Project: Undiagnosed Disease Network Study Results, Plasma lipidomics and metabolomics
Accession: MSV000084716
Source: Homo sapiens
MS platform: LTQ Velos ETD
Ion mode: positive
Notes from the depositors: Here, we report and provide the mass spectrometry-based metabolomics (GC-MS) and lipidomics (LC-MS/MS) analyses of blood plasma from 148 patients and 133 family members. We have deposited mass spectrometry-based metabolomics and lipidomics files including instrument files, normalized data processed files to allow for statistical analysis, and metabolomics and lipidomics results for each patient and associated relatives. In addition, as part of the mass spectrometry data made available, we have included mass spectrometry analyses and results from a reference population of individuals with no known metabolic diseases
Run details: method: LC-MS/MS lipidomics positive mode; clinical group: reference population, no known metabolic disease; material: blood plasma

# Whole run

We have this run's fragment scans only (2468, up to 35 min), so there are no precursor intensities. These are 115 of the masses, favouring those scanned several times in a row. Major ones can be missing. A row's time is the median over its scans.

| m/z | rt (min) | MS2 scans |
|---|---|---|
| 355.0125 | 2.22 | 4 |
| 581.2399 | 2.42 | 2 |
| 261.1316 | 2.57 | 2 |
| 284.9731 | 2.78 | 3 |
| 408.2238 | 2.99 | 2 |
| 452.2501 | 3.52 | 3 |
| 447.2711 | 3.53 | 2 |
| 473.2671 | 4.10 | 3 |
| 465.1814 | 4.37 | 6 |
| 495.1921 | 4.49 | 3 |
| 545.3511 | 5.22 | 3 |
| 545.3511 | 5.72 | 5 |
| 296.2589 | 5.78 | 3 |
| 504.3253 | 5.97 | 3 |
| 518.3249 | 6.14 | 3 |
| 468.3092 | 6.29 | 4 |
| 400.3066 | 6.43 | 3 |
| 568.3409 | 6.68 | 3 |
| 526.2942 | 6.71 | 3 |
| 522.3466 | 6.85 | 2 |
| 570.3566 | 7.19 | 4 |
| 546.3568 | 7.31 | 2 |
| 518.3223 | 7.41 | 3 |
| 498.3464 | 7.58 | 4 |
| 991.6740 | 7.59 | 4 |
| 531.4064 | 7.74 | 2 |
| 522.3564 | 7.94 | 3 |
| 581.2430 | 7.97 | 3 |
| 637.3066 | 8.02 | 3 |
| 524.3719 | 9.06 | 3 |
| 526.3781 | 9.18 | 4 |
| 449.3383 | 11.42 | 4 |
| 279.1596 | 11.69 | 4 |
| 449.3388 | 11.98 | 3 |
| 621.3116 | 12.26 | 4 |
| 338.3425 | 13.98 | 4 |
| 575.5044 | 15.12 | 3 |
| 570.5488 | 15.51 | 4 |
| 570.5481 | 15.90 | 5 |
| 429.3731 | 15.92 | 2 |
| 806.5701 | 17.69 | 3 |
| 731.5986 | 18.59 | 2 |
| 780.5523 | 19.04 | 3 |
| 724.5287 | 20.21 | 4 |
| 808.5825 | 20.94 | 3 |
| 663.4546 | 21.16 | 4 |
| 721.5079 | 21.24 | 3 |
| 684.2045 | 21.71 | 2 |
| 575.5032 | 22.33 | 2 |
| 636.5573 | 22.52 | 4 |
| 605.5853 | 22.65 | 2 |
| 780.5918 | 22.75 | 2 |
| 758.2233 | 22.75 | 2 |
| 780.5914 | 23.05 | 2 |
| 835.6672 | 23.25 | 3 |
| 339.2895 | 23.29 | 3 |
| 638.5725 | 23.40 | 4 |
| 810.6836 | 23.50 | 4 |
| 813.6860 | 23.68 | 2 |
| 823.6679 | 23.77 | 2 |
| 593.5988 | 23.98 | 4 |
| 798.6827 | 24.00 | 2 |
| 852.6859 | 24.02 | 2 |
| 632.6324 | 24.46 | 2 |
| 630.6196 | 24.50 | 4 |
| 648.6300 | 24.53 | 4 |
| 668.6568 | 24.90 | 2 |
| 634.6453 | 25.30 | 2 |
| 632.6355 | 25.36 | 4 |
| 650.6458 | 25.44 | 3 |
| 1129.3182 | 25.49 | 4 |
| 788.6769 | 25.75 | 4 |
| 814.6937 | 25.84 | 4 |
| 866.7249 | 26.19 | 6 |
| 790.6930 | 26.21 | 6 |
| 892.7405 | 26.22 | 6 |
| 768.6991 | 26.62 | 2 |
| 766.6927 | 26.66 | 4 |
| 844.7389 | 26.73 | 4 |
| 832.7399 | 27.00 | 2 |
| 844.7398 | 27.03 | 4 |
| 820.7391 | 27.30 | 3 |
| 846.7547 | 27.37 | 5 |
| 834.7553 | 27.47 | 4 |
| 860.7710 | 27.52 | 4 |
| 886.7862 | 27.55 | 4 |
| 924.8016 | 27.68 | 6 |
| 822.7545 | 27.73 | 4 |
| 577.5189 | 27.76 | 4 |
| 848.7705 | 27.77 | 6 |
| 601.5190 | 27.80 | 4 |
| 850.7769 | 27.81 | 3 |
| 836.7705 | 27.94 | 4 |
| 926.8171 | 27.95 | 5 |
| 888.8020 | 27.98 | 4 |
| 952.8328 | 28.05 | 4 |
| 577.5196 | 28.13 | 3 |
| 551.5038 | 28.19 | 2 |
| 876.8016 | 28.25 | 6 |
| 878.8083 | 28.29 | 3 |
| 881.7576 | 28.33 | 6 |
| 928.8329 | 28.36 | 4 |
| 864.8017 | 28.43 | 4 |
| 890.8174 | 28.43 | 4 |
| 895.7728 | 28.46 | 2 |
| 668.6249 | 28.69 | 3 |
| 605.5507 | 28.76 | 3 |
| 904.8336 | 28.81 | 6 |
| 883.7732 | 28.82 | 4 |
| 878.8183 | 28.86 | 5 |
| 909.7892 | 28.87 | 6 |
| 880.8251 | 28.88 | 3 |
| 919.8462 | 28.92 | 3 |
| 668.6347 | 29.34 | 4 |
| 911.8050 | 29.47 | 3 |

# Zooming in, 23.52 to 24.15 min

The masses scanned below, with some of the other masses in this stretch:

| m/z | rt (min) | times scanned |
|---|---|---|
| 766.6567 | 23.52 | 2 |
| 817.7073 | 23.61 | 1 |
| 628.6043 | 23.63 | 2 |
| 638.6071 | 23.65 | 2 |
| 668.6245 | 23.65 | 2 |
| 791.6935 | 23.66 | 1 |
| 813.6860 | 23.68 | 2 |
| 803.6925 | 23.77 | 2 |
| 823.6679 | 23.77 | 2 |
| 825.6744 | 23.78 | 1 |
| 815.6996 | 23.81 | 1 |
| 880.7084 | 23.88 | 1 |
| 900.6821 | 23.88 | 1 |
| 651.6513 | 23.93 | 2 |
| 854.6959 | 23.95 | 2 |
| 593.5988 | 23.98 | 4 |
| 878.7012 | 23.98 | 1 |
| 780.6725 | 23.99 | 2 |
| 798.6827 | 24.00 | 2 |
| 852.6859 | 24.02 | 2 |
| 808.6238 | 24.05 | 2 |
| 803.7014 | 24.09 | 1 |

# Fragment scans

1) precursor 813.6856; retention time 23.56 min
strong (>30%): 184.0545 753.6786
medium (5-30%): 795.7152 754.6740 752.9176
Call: Tentative composition C47H94N2O6P+. This scan alone may not settle the call. Some main peaks are unassigned, so the spectrum may be mixed.

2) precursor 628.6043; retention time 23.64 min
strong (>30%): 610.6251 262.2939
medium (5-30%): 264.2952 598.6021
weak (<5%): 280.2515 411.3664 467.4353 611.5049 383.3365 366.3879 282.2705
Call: Ion formula C42H78NO2+; adduct and structure open. This scan alone may not settle the call. Some main peaks are unassigned, so the spectrum may be mixed.

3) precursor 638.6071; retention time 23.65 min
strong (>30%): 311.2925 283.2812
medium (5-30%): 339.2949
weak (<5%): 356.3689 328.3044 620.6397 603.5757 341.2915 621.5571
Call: Tentative composition C40H80NO4+. This scan alone may not settle the call.

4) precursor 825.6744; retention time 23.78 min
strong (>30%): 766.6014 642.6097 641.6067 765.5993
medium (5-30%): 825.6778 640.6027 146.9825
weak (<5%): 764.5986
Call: Tentative composition C46H93N2NaO6P+. The selected precursor is its M+2 isotope peak.

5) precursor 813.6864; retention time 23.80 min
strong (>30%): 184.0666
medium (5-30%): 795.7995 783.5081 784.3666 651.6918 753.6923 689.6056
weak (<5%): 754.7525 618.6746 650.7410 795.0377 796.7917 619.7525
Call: Ion formula C47H94N2O6P+; adduct and structure open. This scan alone may not settle the call.

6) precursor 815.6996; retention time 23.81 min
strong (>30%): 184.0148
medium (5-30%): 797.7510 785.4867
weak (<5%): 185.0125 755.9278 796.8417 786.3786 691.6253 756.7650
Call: Tentative composition C47H96N2O6P+. This scan alone may not settle the call.

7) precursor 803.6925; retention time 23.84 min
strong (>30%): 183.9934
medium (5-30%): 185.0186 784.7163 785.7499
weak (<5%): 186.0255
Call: Tentative composition C46H94N2O6P+. The selected precursor is its M+2 isotope peak.

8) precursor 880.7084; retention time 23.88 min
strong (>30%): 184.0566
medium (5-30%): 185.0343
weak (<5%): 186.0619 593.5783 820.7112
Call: Tentative composition C52H97NO7P+. The selected precursor is its M+2 isotope peak.

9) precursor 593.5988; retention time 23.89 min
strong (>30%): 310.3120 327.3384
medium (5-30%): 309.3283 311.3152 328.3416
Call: [M+H]+ of C38H76N2O2; probably CCCCCCCCCCCCCCCCCC(=O)NCCNC(=O)CCCCCCCCCCCCCCCCC or a near isomer.
Assigned peaks:
- 309.3283 C20H41N2+
- 310.3120 C20H40NO+
- 327.3384 C20H43N2O+

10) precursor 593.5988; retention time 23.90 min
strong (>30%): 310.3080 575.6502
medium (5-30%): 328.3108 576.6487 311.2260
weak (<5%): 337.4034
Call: Tentative composition C38H77N2O2+.

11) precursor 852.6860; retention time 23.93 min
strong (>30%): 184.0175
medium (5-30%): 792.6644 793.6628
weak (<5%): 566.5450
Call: Tentative composition C50H95NO7P+. This scan alone may not settle the call.

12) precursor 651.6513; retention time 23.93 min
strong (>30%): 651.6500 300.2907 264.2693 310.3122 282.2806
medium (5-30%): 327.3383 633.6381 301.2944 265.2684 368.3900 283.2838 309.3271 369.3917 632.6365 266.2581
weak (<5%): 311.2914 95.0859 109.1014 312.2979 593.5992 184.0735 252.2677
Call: Likely inorganic or metal-containing ion. This scan alone may not settle the call.

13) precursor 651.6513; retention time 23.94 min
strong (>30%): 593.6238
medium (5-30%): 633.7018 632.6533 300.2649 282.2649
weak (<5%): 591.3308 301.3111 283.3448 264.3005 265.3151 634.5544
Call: Likely inorganic or metal-containing ion. This scan alone may not settle the call.

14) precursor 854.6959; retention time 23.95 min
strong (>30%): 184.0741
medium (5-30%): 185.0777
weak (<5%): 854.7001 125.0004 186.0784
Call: Ion C50H97NO7P+, likely [M+H]+ of C50H96NO7P; structure open.
Assigned peaks:
- 125.0004 C2H6O4P+
- 184.0741 C5H15NO4P+
- 854.7001 precursor

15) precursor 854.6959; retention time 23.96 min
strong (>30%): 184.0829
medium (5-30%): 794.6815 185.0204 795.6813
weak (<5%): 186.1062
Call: Tentative composition C50H95NO7P+. The selected precursor is its M+2 isotope peak.

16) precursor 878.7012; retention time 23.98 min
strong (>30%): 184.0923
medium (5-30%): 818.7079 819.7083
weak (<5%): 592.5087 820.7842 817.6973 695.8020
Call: Tentative composition C52H97NO7P+. This scan alone may not settle the call. Some main peaks are unassigned, so the spectrum may be mixed.

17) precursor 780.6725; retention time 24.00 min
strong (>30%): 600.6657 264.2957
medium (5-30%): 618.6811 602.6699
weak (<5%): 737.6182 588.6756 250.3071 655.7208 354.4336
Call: Ion formula C47H90NO7+; adduct and structure open. This scan alone may not settle the call.

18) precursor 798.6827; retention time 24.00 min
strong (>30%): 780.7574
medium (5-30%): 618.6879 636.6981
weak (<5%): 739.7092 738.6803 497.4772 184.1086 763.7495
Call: Tentative composition C47H92NO8+. Another ion of the same compound would help confirm this.

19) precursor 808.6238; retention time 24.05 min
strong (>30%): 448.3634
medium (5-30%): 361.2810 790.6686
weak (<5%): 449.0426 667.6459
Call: Ion formula C47H87NO7P+; adduct and structure open. This scan alone may not settle the call.

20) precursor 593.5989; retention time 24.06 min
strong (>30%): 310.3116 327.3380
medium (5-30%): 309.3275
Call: [M+H]+ of C38H76N2O2; probably CCCCCCCCCCCCCCCCCC(=O)NCCNC(=O)CCCCCCCCCCCCCCCCC or a near isomer.
Assigned peaks:
- 309.3275 C20H41N2+
- 310.3116 C20H40NO+
- 327.3380 C20H43N2O+

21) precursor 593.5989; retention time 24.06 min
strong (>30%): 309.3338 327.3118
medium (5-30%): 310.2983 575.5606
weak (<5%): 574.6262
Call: Tentative composition C38H77N2O2+. Some main peaks are unassigned, so the spectrum may be mixed.

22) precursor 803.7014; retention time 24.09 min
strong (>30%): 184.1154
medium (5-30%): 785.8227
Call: Tentative composition C46H96N2O6P+. Some main peaks are unassigned, so the spectrum may be mixed.

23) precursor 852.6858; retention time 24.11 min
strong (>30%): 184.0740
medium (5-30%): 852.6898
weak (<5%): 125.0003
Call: Ion C50H95NO7P+, likely [M+H]+ of C50H94NO7P; structure open. Class: Glycerophospholipids.
Assigned peaks:
- 184.0740 C5H15NO4P+
- 852.6898 precursor

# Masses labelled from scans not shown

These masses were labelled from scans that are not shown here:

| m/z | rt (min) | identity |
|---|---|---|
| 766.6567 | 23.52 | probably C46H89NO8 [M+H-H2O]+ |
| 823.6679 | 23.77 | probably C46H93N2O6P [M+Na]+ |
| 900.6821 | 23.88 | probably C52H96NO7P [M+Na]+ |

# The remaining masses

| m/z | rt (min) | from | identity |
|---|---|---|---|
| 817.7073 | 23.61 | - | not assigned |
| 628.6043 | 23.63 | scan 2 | probably C42H78NO2+ (the spectrum may be mixed) |
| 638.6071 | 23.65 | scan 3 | tentatively C40H80NO4+ |
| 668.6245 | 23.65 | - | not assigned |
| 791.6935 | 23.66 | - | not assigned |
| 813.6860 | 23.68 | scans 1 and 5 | tentatively C47H94N2O6P+ (the spectrum may be mixed) |
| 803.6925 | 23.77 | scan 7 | perhaps an isotope peak of C46H94N2O6P+ |
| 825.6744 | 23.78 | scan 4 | perhaps an isotope peak of C46H93N2NaO6P+ |
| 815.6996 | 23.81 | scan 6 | tentatively C47H96N2O6P+ |
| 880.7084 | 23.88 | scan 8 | perhaps an isotope peak of C52H97NO7P+ |
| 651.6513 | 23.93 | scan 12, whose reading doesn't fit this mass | not assigned |
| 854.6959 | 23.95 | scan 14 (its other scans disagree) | probably C50H96NO7P [M+H]+ |
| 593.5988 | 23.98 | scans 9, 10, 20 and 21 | likely CCCCCCCCCCCCCCCCCC(=O)NCCNC(=O)CCCCCCCCCCCCCCCCC or an isomer, C38H76N2O2 [M+H]+, usually a lab contaminant |
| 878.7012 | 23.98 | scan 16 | tentatively C52H97NO7P+ (the spectrum may be mixed) |
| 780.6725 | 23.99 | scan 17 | probably C47H90NO7+ |
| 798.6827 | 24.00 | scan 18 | tentatively C47H92NO8+ |
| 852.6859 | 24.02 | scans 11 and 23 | probably C50H94NO7P [M+H]+ |
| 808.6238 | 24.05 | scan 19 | probably C47H87NO7P+ |
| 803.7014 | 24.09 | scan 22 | tentatively C46H96N2O6P+ (the spectrum may be mixed) |